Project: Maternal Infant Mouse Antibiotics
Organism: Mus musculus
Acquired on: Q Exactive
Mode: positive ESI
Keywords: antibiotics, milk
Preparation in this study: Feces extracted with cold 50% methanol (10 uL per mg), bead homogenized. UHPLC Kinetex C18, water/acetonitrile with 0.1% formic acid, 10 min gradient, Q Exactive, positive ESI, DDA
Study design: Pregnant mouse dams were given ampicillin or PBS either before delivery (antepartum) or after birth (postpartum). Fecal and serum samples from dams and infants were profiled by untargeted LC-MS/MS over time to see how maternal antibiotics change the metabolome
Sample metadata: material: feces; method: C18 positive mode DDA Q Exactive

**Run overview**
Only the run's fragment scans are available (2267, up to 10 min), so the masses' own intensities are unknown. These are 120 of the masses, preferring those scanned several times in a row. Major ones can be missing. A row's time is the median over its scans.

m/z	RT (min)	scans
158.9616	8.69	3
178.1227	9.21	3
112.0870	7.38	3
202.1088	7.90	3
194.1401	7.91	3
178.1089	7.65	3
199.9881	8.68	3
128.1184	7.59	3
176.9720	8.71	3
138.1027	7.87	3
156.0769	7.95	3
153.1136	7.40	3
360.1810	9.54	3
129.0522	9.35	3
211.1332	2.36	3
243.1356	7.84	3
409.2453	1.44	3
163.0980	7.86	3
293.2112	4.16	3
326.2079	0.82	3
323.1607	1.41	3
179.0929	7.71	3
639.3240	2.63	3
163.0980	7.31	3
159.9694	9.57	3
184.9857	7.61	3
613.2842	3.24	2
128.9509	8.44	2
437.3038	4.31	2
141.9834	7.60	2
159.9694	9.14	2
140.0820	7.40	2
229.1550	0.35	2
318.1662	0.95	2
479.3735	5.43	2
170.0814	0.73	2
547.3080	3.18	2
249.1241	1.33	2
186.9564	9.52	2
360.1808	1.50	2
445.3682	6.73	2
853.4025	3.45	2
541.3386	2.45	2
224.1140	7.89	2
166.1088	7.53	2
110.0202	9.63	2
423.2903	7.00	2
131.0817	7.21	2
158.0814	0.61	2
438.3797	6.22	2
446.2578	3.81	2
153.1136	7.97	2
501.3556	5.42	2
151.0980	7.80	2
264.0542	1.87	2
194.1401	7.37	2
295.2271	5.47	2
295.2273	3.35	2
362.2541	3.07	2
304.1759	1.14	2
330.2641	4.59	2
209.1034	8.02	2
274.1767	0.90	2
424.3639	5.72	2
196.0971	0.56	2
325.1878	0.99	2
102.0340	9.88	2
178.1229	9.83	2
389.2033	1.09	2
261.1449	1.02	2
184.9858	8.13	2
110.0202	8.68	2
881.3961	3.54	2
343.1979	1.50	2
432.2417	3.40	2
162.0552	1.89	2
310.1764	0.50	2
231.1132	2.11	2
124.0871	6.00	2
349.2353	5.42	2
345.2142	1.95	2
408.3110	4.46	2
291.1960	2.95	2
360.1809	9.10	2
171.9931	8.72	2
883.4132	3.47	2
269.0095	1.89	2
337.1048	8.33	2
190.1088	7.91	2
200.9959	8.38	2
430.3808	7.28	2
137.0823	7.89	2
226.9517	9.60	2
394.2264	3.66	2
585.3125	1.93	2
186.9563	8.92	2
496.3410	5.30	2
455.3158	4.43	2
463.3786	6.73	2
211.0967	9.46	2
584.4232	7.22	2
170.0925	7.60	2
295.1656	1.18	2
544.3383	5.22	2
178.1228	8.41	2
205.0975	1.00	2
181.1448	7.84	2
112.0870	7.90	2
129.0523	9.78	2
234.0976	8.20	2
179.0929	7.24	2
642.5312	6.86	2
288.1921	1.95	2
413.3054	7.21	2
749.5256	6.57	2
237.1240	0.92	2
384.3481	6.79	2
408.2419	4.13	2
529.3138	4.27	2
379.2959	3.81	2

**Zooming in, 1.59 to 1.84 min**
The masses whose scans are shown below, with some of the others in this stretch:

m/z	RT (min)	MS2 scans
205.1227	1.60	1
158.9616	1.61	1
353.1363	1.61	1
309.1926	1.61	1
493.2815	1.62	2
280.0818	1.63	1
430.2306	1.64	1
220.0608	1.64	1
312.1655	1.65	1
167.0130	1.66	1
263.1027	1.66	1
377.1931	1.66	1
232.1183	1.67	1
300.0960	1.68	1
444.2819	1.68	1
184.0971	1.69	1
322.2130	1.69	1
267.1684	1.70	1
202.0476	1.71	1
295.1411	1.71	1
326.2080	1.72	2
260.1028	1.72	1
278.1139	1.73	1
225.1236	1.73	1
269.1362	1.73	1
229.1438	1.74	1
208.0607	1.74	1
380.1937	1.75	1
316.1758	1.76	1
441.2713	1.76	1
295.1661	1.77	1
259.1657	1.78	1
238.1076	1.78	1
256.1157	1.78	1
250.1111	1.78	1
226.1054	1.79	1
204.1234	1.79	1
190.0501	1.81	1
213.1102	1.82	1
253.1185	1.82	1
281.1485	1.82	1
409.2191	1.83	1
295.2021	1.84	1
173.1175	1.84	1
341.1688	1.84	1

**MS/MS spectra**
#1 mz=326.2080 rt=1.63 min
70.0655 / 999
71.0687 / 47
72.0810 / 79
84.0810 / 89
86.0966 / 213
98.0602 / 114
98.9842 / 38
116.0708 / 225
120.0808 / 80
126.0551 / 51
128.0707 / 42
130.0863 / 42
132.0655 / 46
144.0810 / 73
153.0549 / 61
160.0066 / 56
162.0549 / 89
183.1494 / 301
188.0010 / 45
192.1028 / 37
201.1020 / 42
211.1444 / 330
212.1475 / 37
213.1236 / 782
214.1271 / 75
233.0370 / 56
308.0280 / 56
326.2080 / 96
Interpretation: Tentatively Ile-Pro-Pro, CCC(C)C(N)C(=O)N1CCCC1C(=O)N1CCCC1C(=O)O or a related isomer (C16H27N3O4, [M+H]+). Confidence 0.54. Likely class: Polypeptides.
Peak formulas, by exact mass: 326.2080 C16H28N3O4+ (precursor) | 213.1236 C10H17N2O3+ (loss of C6H11NO) | 211.1444 C11H19N2O2+ (loss of C5H9NO2) | 183.1494 C10H19N2O+ (loss of C6H9NO3) | 162.0549 C9H8NO2+ | 153.0549 C8H9O3+ (loss of C8H19N3O) | 144.0810 C10H10N+ | 132.0655 C5H10NO3+ (loss of C11H18N2O) | 130.0863 C6H12NO2+ (loss of C10H16N2O2) | 128.0707 C6H10NO2+ (loss of C10H18N2O2) | 126.0551 C6H8NO2+ | 120.0808 C8H10N+ | 116.0708 C5H10NO2+ | 98.0602 C5H8NO+ | 86.0966 C5H12N+ | 84.0810 C5H10N+ | 72.0810 C4H10N+ | 70.0655 C4H8N+

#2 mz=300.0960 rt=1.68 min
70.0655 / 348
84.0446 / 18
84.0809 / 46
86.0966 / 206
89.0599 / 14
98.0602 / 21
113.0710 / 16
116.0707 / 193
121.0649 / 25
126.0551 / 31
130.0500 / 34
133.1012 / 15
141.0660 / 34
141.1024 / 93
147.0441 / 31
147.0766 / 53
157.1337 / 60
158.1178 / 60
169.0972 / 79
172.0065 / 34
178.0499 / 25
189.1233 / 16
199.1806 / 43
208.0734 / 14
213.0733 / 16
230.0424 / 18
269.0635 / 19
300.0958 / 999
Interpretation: Ion C13H15N3NaO4+, likely [M+Na]+ of C13H15N3O4; structure open. This ion alone may not settle the call. Confidence 0.78.
Peak formulas, by exact mass: 300.0958 C13H15N3NaO4+ (precursor) | 230.0424 C10H9NNaO4+ (loss of C3H6N2) | 178.0499 C9H8NO3+ (loss of C4H7N2NaO) | 169.0972 C8H13N2O2+ (loss of C5H2NNaO2) | 147.0766 C5H11N2O3+ (loss of C8H4NNaO) | 147.0441 C9H7O2+ (loss of C4H8N3NaO2) | 141.1024 C7H13N2O+ (loss of C6H2NNaO3) | 141.0660 C6H9N2O2+ (loss of C7H6NNaO2) | 130.0500 C5H8NO3+ (loss of C8H7N2NaO) | 126.0551 C6H8NO2+ (loss of C7H7N2NaO2) | 121.0649 C8H9O+ (loss of C5H6N3NaO3) | 116.0707 C5H10NO2+ (loss of C8H5N2NaO2) | 113.0710 C5H9N2O+ (loss of C8H6NNaO3) | 98.0602 C5H8NO+ | 89.0599 C4H9O2+ | 86.0966 C5H12N+ | 84.0809 C5H10N+ | 84.0446 C4H6NO+ | 70.0655 C4H8N+

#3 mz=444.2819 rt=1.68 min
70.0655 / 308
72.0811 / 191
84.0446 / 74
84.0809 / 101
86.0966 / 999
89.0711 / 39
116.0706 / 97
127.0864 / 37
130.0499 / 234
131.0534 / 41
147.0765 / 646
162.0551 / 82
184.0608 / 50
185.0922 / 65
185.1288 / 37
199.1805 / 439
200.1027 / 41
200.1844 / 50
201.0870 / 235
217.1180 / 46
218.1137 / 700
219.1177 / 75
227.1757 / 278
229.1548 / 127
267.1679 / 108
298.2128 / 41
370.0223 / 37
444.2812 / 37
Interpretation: Ion C20H38N5O6+, likely [M+H]+ of C20H37N5O6; structure open. Confidence 0.97.
Peak formulas, by exact mass: 444.2812 C20H38N5O6+ (precursor) | 298.2128 C15H28N3O3+ (loss of C5H10N2O3) | 229.1548 C11H21N2O3+ | 227.1757 C12H23N2O2+ | 218.1137 C8H16N3O4+ | 217.1180 C9H17N2O4+ | 201.0870 C8H13N2O4+ | 200.1027 C8H14N3O3+ | 199.1805 C11H23N2O+ | 185.0922 C8H13N2O3+ | 184.0608 C8H10NO4+ | 162.0551 C9H8NO2+ | 147.0765 C5H11N2O3+ | 130.0499 C5H8NO3+ | 116.0706 C5H10NO2+ | 86.0966 C5H12N+ | 84.0809 C5H10N+ | 84.0446 C4H6NO+ | 72.0811 C4H10N+ | 70.0655 C4H8N+

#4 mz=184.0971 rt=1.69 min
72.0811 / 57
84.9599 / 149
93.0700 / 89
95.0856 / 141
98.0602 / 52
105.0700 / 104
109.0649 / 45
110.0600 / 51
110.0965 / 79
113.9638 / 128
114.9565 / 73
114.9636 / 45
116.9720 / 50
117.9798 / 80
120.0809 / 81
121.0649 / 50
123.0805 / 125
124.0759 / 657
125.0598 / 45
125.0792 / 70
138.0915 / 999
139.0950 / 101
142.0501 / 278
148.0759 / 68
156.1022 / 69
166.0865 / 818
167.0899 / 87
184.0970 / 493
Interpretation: Ion C9H14NO3+, likely [M+H]+ of C9H13NO3; structure open. Confidence 0.84.
Peak formulas, by exact mass: 184.0970 C9H14NO3+ (precursor) | 166.0865 C9H12NO2+ (loss of H2O) | 156.1022 C8H14NO2+ (loss of CO) | 148.0759 C9H10NO+ (loss of 2 H2O) | 142.0501 C6H8NO3+ (loss of C3H6) | 138.0915 C8H12NO+ (loss of CH2O2) | 125.0598 C7H9O2+ (loss of C2H5NO) | 124.0759 C7H10NO+ (loss of C2H4O2) | 123.0805 C8H11O+ (loss of CH3NO2) | 121.0649 C8H9O+ (loss of CH5NO2) | 120.0809 C8H10N+ (loss of CH2O2 + H2O) | 110.0965 C7H12N+ (loss of C2H2O3) | 110.0600 C6H8NO+ (loss of C3H6O2) | 109.0649 C7H9O+ (loss of C2H5NO2) | 105.0700 C8H9+ (loss of CH5NO3) | 98.0602 C5H8NO+ (loss of C4H6O2) | 95.0856 C7H11+ (loss of C2H3NO3) | 93.0700 C7H9+ (loss of C2H5NO3) | 72.0811 C4H10N+ (loss of C5H4O3)
Structure candidates for C9H13NO3 [M+H]+, most likely first: 0.07 CC1(C)OC(=O)C2C(=O)NCCC21 | 0.04 O=C(O)CC12CCCN1C(=O)CC2 (in silico) | 0.89 other

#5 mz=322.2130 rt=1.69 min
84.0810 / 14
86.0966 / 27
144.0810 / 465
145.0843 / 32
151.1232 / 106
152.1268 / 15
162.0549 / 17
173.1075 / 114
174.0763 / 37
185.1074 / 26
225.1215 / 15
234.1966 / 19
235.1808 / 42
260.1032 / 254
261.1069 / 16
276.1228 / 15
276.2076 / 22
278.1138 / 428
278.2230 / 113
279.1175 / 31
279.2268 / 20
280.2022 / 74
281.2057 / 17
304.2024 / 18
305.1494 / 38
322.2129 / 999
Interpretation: Tentative composition C17H28N3O3+. A better scan would help confirm this. Confidence 0.76.
Peak formulas, by exact mass: 322.2129 C17H28N3O3+ (precursor) | 280.2022 C15H26N3O2+ (loss of C2H2O) | 278.2230 C16H28N3O+ (loss of CO2) | 276.2076 C16H26N3O+ (loss of CH2O2) | 235.1808 C14H23N2O+ (loss of C3H5NO2) | 234.1966 C14H24N3+ (loss of C3H4O3) | 173.1075 C11H13N2+ (loss of C6H15NO3) | 151.1232 C9H15N2+ (loss of C8H13NO3) | 144.0810 C10H10N+ (loss of C7H18N2O3) | 86.0966 C5H12N+
Structure candidates for C17H27N3O3 [M+H]+, most likely first: 0.12 CC(=O)NC(CCCCNCCCCc1cccnc1)C(=O)O (in silico) | 0.88 other

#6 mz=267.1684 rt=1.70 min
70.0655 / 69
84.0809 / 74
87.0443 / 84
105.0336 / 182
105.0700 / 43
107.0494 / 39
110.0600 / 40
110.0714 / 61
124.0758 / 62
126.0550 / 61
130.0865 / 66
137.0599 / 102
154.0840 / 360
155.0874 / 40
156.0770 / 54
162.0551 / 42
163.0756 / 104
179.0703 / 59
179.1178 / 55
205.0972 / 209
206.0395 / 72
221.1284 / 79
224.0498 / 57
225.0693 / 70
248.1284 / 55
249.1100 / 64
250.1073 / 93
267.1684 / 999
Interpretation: Tentatively Leucylleucine, CC(C)CC(N)C(=O)NC(CC(C)C)C(=O)O or a related isomer (C12H24N2O3, [M+Na]+). Confidence 0.51. Likely class: Carboxylic acids and derivatives. This ion alone may not settle the call.
Peak formulas, by exact mass: 267.1684 C12H24N2NaO3+ (precursor) | 179.1178 C10H15N2O+ | 154.0840 C6H13NNaO2+ (loss of C6H11NO) | 137.0599 C8H9O2+ | 130.0865 C6H12NO2+ (loss of C6H12NNaO) | 126.0550 C6H8NO2+ | 124.0758 C7H10NO+ | 110.0600 C6H8NO+ | 107.0494 C7H7O+ | 105.0700 C8H9+ | 105.0336 C7H5O+ | 87.0443 C4H7O2+ (loss of C8H17N2NaO) | 84.0809 C5H10N+ (loss of C7H14NNaO3) | 70.0655 C4H8N+ (loss of C8H16NNaO3)

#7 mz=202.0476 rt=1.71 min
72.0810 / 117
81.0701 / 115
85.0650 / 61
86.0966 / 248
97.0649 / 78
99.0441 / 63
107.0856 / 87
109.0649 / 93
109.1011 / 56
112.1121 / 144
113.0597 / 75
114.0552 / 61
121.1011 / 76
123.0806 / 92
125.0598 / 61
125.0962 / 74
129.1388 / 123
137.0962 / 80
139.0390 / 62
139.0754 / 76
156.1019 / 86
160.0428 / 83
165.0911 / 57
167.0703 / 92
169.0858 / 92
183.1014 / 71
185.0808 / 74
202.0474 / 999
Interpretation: Tentative composition C9H9NNaO3+. This ion alone may not settle the call.

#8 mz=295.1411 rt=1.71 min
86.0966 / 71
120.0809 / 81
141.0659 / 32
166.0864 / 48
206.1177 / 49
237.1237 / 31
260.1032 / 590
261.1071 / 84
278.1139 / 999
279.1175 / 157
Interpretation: Comes out with scan 2, and together they fit one molecule, C13H15N3O4, as [M+Na]+ there and [M+NH4]+ here. The ion is then C13H19N4O4+.
Peak formulas, by exact mass: 278.1139 C13H16N3O4+ (loss of NH3) | 260.1032 C13H14N3O3+ (loss of H2O + NH3) | 206.1177 C12H16NO2+ (loss of CH3N3O2) | 166.0864 C9H12NO2+ (loss of C4H7N3O2) | 120.0809 C8H10N+ (loss of C5H9N3O4) | 86.0966 C5H12N+

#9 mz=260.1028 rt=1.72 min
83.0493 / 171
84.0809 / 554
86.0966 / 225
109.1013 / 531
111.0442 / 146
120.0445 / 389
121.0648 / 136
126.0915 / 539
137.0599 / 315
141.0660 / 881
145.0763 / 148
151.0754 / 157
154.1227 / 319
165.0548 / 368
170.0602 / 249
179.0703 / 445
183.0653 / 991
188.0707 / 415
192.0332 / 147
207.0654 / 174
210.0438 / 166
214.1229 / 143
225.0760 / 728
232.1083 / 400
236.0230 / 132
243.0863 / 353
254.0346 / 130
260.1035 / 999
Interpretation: Ion formula C13H14N3O3+; adduct and structure open. A better scan would help confirm this. Confidence 0.91.
Peak formulas, by exact mass: 260.1035 C13H14N3O3+ (precursor) | 232.1083 C12H14N3O2+ (loss of CO) | 188.0707 C11H10NO2+ (loss of C2H4N2O) | 179.0703 C10H11O3+ (loss of C3H3N3) | 170.0602 C11H8NO+ (loss of C2H6N2O2) | 165.0548 C9H9O3+ (loss of C4H5N3) | 151.0754 C9H11O2+ (loss of C4H3N3O) | 145.0763 C9H9N2+ (loss of C4H5NO3) | 141.0660 C6H9N2O2+ (loss of C7H5NO) | 137.0599 C8H9O2+ (loss of C5H5N3O) | 121.0648 C8H9O+ (loss of C5H5N3O2) | 120.0445 C7H6NO+ (loss of C6H8N2O2) | 111.0442 C6H7O2+ (loss of C7H7N3O) | 84.0809 C5H10N+ (loss of C8H4N2O3) | 83.0493 C5H7O+ (loss of C8H7N3O2)

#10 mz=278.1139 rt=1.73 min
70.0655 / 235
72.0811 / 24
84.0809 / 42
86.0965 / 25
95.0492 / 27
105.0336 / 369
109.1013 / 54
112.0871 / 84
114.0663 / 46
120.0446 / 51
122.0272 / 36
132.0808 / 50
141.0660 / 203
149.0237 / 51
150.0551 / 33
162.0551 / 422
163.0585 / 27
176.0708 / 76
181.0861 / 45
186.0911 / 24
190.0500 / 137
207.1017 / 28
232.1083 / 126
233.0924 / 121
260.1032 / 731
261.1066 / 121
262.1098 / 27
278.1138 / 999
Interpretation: Appears at about the same time as scan 2, and together they fit one molecule, C13H15N3O4, as [M+Na]+ there and [M+H]+ here. The ion is then C13H16N3O4+.
Peak formulas, by exact mass: 278.1138 C13H16N3O4+ (precursor) | 260.1032 C13H14N3O3+ (loss of H2O) | 233.0924 C12H13N2O3+ (loss of CH3NO) | 232.1083 C12H14N3O2+ (loss of CH2O2) | 190.0500 C10H8NO3+ (loss of C3H8N2O) | 181.0861 C10H13O3+ (loss of C3H3N3O) | 176.0708 C10H10NO2+ (loss of C3H6N2O2) | 162.0551 C9H8NO2+ (loss of C4H8N2O2) | 150.0551 C8H8NO2+ (loss of C5H8N2O2) | 149.0237 C8H5O3+ (loss of C5H11N3O) | 141.0660 C6H9N2O2+ (loss of C7H7NO2) | 132.0808 C9H10N+ (loss of C4H6N2O4) | 120.0446 C7H6NO+ (loss of C6H10N2O3) | 114.0663 C4H8N3O+ (loss of C9H8O3) | 112.0871 C5H10N3+ (loss of C8H6O4) | 109.1013 C8H13+ (loss of C5H3N3O4) | 105.0336 C7H5O+ (loss of C6H11N3O3) | 84.0809 C5H10N+ (loss of C8H6N2O4) | 70.0655 C4H8N+

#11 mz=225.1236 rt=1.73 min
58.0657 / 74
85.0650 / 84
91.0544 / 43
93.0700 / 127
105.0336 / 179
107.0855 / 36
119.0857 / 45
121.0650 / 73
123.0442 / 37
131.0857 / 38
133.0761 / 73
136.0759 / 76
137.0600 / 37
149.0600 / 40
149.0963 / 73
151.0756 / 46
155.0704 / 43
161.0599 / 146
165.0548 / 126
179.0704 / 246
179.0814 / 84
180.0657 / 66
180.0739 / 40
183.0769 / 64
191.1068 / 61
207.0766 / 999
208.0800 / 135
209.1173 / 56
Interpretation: Tentative composition C11H17N2O3+. This spectrum alone may not be enough to confirm it.

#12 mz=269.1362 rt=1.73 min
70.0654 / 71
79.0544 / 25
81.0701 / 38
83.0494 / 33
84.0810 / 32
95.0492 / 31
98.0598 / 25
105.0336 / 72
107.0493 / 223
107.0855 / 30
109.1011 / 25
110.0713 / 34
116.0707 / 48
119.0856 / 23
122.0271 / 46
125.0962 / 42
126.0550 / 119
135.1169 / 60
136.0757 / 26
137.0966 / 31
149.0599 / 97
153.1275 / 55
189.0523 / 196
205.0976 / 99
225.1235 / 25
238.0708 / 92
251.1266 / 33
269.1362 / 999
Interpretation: Losses from the precursor: H2O to 251.1266. By mass alone: 153.1275 C10H17O+, 136.0757 C8H10NO+, 125.0962 C8H13O+, 119.0856 C9H11+, 116.0707 C5H10NO2+, 110.0713 C5H8N3+, 109.1011 C8H13+, 107.0855 C8H11+, 98.0598 C5H8NO+, 84.0810 C5H10N+, 83.0494 C5H7O+, 81.0701 C6H9+, 79.0544 C6H7+, 70.0654 C4H8N+. Often a marker: 110.0713 (histidine immonium), 70.0654 (proline immonium); isomers are possible.

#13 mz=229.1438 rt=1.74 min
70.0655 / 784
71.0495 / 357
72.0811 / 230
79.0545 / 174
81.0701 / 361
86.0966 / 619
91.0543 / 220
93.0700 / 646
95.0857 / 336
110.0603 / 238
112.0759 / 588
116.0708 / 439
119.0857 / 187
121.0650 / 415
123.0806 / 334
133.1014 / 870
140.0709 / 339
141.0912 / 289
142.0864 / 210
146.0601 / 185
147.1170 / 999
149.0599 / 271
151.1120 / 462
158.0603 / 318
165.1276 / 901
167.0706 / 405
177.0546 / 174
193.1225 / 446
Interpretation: Losses from the precursor: 2 H2O to 193.1225, CH2O2 + H2O to 165.1276. By mass alone: 165.1276 C11H17O+, 151.1120 C10H15O+, 141.0912 C8H13O2+, 123.0806 C8H11O+, 95.0857 C7H11+, 93.0700 C7H9+, 86.0966 C5H12N+, 81.0701 C6H9+, 79.0545 C6H7+, 72.0811 C4H10N+, 71.0495 C4H7O+, 70.0655 C4H8N+. Often a marker: 86.0966 (leucine or isoleucine immonium), 70.0655 (proline immonium); isomers are possible.

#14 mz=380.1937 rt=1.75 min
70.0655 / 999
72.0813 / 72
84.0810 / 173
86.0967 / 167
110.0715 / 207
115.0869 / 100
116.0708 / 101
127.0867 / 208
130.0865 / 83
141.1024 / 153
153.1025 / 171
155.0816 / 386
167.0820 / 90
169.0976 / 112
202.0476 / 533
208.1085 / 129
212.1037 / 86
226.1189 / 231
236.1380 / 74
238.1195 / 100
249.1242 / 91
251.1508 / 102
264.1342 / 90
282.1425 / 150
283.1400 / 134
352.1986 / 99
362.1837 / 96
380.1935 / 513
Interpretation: Tentative composition C17H26N5O5+. Confidence 0.55.
Peak formulas, by exact mass: 380.1935 C17H26N5O5+ (precursor) | 362.1837 C17H24N5O4+ (loss of H2O) | 352.1986 C16H26N5O4+ (loss of CO) | 283.1400 C12H19N4O4+ (loss of C5H7NO) | 264.1342 C13H18N3O3+ (loss of C4H8N2O2) | 251.1508 C12H19N4O2+ (loss of C5H7NO3) | 249.1242 C13H17N2O3+ (loss of C4H9N3O2) | 238.1195 C11H16N3O3+ (loss of C6H10N2O2) | 226.1189 C10H16N3O3+ (loss of C7H10N2O2) | 212.1037 C9H14N3O3+ (loss of C8H12N2O2) | 208.1085 C10H14N3O2+ (loss of C7H12N2O3) | 169.0976 C8H13N2O2+ | 167.0820 C8H11N2O2+ | 155.0816 C7H11N2O2+ | 153.1025 C8H13N2O+ | 141.1024 C7H13N2O+ | 130.0865 C6H12NO2+ | 127.0867 C6H11N2O+ | 116.0708 C5H10NO2+ | 115.0869 C5H11N2O+ | 110.0715 C5H8N3+ | 86.0967 C5H12N+ | 84.0810 C5H10N+ | 72.0813 C4H10N+ | 70.0655 C4H8N+

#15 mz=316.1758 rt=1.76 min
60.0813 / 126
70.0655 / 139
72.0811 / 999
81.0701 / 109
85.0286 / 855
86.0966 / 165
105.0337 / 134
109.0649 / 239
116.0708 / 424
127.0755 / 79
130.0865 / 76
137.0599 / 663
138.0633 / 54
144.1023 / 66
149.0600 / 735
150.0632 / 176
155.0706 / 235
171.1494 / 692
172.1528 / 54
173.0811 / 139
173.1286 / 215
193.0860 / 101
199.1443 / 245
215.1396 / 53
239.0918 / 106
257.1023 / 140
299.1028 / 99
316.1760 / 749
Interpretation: CAR 8:2;O2, C15H25NO6, [M+H]+; acylcarnitine by its class-specific fragments. Only the carbons, unsaturation and extra oxygens of the chain are known.
Peak formulas, by exact mass: 316.1760 C15H26NO6+ (precursor) | 257.1023 C12H17O6+ (loss of C3H9N) | 239.0918 C12H15O5+ | 173.0811 C8H13O4+ (loss of C7H13NO2) | 155.0706 C8H11O3+ (loss of C7H15NO3) | 149.0600 C9H9O2+ | 144.1023 C7H14NO2+ (loss of C8H12O4) | 137.0599 C8H9O2+ (loss of C7H17NO4) | 130.0865 C6H12NO2+ (loss of C9H14O4) | 127.0755 C7H11O2+ (loss of C8H15NO4) | 116.0708 C5H10NO2+ | 109.0649 C7H9O+ | 105.0337 C7H5O+ | 86.0966 C5H12N+ | 85.0286 C4H5O2+ | 81.0701 C6H9+ | 72.0811 C4H10N+ | 70.0655 C4H8N+ | 60.0813 C3H10N+

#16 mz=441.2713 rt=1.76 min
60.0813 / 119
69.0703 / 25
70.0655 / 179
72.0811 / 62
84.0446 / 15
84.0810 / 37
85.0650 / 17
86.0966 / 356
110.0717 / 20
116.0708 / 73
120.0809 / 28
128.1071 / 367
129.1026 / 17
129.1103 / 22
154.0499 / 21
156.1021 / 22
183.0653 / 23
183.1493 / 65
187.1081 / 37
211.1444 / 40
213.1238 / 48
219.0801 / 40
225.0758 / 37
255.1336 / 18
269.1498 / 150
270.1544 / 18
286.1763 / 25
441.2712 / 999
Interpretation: Ion formula C21H37N4O6+; adduct and structure open. This ion alone may not settle the call. Confidence 0.94.
Peak formulas, by exact mass: 441.2712 C21H37N4O6+ (precursor) | 286.1763 C13H24N3O4+ (loss of C8H13NO2) | 269.1498 C13H21N2O4+ (loss of C8H16N2O2) | 255.1336 C12H19N2O4+ (loss of C9H18N2O2) | 225.0758 C11H13O5+ | 219.0801 C16H11O+ | 213.1238 C10H17N2O3+ | 211.1444 C11H19N2O2+ | 187.1081 C8H15N2O3+ | 183.1493 C10H19N2O+ | 183.0653 C9H11O4+ | 156.1021 C8H14NO2+ | 154.0499 C7H8NO3+ | 129.1026 C6H13N2O+ | 128.1071 C7H14NO+ | 120.0809 C8H10N+ | 116.0708 C5H10NO2+ | 110.0717 C5H8N3+ | 86.0966 C5H12N+ | 85.0650 C5H9O+ | 84.0810 C5H10N+ | 84.0446 C4H6NO+ | 72.0811 C4H10N+ | 70.0655 C4H8N+ | 69.0703 C5H9+ | 60.0813 C3H10N+

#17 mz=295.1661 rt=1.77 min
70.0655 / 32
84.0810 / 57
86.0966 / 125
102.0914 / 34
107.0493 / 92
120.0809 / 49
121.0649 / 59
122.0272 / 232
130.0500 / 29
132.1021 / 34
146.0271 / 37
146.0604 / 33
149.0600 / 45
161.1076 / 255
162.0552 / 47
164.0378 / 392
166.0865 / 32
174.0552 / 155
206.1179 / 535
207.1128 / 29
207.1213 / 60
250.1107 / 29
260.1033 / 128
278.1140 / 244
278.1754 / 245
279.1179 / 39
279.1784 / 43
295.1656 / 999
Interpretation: Tentative composition C15H23N2O4+. A better scan would help confirm this.

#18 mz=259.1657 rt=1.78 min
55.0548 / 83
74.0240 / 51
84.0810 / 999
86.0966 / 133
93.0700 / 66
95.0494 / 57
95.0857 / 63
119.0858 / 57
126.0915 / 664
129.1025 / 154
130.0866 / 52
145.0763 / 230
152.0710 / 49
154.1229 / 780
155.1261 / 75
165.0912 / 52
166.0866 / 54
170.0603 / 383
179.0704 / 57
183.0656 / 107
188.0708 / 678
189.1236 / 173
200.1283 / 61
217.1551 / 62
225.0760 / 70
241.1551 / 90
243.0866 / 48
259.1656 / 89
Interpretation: Ion C12H23N2O4+, likely [M+H]+ of C12H22N2O4; structure open. Confidence 0.93. Likely class: Carboxylic acids and derivatives.
Peak formulas, by exact mass: 259.1656 C12H23N2O4+ (precursor) | 241.1551 C12H21N2O3+ (loss of H2O) | 217.1551 C10H21N2O3+ (loss of C2H2O) | 200.1283 C10H18NO3+ (loss of C2H5NO) | 189.1236 C8H17N2O3+ (loss of C4H6O) | 166.0866 C9H12NO2+ | 165.0912 C10H13O2+ | 154.1229 C9H16NO+ (loss of C3H7NO3) | 145.0763 C9H9N2+ | 130.0866 C6H12NO2+ (loss of C6H11NO2) | 129.1025 C6H13N2O+ (loss of C6H10O3) | 126.0915 C7H12NO+ (loss of C5H11NO3) | 119.0858 C9H11+ | 95.0857 C7H11+ (loss of C5H12N2O4) | 95.0494 C6H7O+ (loss of C6H16N2O3) | 93.0700 C7H9+ (loss of C5H14N2O4) | 86.0966 C5H12N+ (loss of C7H11NO4) | 84.0810 C5H10N+ (loss of C7H13NO4) | 74.0240 C2H4NO2+ (loss of C10H19NO2) | 55.0548 C4H7+
Structure candidates for C12H22N2O4 [M+H]+, most likely first: 0.07 CCCC(=O)NCCCCC(NC(C)=O)C(=O)O (in silico) | 0.05 CCCC(=O)NC(CCCCNC(C)=O)C(=O)O (in silico) | 0.88 other

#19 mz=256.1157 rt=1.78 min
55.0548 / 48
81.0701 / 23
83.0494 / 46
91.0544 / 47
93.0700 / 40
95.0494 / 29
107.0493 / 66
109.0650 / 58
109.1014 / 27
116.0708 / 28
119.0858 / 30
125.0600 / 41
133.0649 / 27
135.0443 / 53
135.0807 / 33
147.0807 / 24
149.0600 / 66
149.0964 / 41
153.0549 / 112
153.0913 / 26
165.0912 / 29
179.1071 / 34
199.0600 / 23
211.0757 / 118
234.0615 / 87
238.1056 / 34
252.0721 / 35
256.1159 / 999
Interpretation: Ion formula C10H19NNaO5+; adduct and structure open. This ion alone may not settle the call. Confidence 0.97.
Peak formulas, by exact mass: 256.1159 C10H19NNaO5+ (precursor) | 238.1056 C10H17NNaO4+ (loss of H2O) | 165.0912 C10H13O2+ | 153.0913 C9H13O2+ | 153.0549 C8H9O3+ | 149.0600 C9H9O2+ | 135.0807 C9H11O+ | 135.0443 C8H7O2+ | 133.0649 C9H9O+ | 125.0600 C7H9O2+ | 119.0858 C9H11+ | 116.0708 C5H10NO2+ (loss of C5H9NaO3) | 109.1014 C8H13+ (loss of C2H6NNaO5) | 109.0650 C7H9O+ | 107.0493 C7H7O+ | 95.0494 C6H7O+ | 93.0700 C7H9+ | 91.0544 C7H7+ | 83.0494 C5H7O+ (loss of C5H12NNaO4) | 81.0701 C6H9+ (loss of C4H10NNaO5) | 55.0548 C4H7+

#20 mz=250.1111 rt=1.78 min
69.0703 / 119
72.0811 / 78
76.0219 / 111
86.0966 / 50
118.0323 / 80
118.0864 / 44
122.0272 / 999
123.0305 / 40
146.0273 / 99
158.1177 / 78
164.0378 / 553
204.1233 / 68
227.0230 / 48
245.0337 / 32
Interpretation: Ion C10H20NO4S+, likely [M+H]+ of C10H19NO4S; structure open. Confidence 0.94. Likely class: Carboxylic acids and derivatives.
Peak formulas, by exact mass: 204.1233 C9H18NO4+ (loss of CH2S) | 164.0378 C5H10NO3S+ (loss of C5H10O) | 158.1177 C8H16NO2+ (loss of C2H4O2S) | 146.0273 C5H8NO2S+ (loss of C5H12O2) | 122.0272 C3H8NO2S+ (loss of C7H12O2) | 118.0864 C5H12NO2+ (loss of C5H8O2S) | 118.0323 C4H8NOS+ (loss of C6H12O3) | 86.0966 C5H12N+ (loss of C5H8O4S) | 76.0219 C2H6NS+ (loss of C8H14O4) | 72.0811 C4H10N+ (loss of C6H10O4S) | 69.0703 C5H9+ (loss of C5H11NO4S)
Structure candidates for C10H19NO4S [M+H]+, most likely first: 0.17 N-acetylfelinine*, CC(=O)NC(CSC(C)(C)CCO)C(=O)O | 0.04 CC(=O)NC(CSCCC(C)(C)O)C(=O)O | 0.79 other

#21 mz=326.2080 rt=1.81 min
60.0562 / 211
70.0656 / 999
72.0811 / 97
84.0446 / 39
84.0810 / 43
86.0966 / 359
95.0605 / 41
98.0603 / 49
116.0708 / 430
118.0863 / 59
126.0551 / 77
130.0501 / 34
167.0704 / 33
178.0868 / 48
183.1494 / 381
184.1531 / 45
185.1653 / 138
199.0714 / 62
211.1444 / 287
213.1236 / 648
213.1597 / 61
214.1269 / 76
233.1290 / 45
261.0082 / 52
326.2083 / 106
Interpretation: Tentatively Ile-Pro-Pro, CCC(C)C(N)C(=O)N1CCCC1C(=O)N1CCCC1C(=O)O or a related isomer (C16H27N3O4, [M+H]+). Confidence 0.54. Likely class: Polypeptides.
Peak formulas, by exact mass: 326.2083 C16H28N3O4+ (precursor) | 233.1290 C13H17N2O2+ | 213.1597 C11H21N2O2+ (loss of C5H7NO2) | 213.1236 C10H17N2O3+ (loss of C6H11NO) | 211.1444 C11H19N2O2+ (loss of C5H9NO2) | 199.0714 C8H11N2O4+ (loss of C8H17N) | 185.1653 C10H21N2O+ (loss of C6H7NO3) | 183.1494 C10H19N2O+ (loss of C6H9NO3) | 178.0868 C10H12NO2+ (loss of C6H16N2O2) | 126.0551 C6H8NO2+ | 118.0863 C5H12NO2+ | 116.0708 C5H10NO2+ | 98.0603 C5H8NO+ | 95.0605 C5H7N2+ | 86.0966 C5H12N+ | 84.0810 C5H10N+ | 72.0811 C4H10N+ | 70.0656 C4H8N+

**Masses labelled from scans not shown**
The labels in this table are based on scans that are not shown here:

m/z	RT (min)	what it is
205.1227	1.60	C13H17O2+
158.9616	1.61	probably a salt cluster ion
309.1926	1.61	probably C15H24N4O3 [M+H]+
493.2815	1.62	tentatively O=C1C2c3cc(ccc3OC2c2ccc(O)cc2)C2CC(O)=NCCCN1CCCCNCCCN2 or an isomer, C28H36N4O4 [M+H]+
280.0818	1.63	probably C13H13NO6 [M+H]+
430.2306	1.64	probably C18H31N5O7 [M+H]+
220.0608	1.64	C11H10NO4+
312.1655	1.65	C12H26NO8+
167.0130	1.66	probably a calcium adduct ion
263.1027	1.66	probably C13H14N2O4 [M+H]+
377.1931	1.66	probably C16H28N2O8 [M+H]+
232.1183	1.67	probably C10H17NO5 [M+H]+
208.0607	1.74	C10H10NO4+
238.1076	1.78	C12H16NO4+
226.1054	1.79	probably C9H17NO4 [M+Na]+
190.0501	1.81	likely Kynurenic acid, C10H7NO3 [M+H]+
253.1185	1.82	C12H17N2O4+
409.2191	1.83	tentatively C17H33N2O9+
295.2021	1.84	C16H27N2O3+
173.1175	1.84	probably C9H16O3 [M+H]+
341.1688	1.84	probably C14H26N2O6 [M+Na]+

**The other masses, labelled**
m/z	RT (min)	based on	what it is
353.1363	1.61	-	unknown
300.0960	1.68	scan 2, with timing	probably [M+Na]+ of the molecule that gives 295.1411 (C13H15N3O4)
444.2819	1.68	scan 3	probably C20H37N5O6 [M+H]+
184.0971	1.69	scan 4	probably C9H13NO3 [M+H]+
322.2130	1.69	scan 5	tentatively C17H28N3O3+
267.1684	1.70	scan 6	tentatively Leucylleucine or an isomer, C12H24N2O3 [M+Na]+
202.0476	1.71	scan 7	tentatively C9H9NNaO3+
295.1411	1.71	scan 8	probably C13H15N3O4 [M+NH4]+
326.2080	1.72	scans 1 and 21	tentatively Ile-Pro-Pro or an isomer, C16H27N3O4 [M+H]+
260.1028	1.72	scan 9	probably C13H14N3O3+
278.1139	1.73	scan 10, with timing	probably [M+H]+ of the molecule that gives 295.1411 (C13H15N3O4)
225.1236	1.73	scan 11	tentatively C11H17N2O3+
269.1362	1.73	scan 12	unknown
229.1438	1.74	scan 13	unknown
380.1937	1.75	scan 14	tentatively C17H26N5O5+
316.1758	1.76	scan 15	CAR 8:2;O2, C15H25NO6 [M+H]+
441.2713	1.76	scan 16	probably C21H37N4O6+
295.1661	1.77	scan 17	tentatively C15H23N2O4+
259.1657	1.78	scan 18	probably C12H22N2O4 [M+H]+
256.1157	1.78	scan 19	probably C10H19NNaO5+
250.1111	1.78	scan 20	probably C10H19NO4S [M+H]+
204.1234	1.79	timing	probably [M+H]+ of the molecule that gives 226.1054 (C9H17NO4)
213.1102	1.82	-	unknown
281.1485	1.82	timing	probably [M+Na]+ of the molecule that gives 259.1657 (C12H22N2O4)

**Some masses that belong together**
- At 1.71 min, 3 masses probably come from one molecule, C13H15N3O4: 295.1411 [M+NH4]+, 278.1139 [M+H]+ and 300.0960 [M+Na]+.
- At 1.78 min, 2 masses probably come from one molecule, C12H22N2O4: 259.1657 [M+H]+ and 281.1485 [M+Na]+.
- At 1.79 min, 2 masses probably come from one molecule, C9H17NO4: 226.1054 [M+Na]+ and 204.1234 [M+H]+.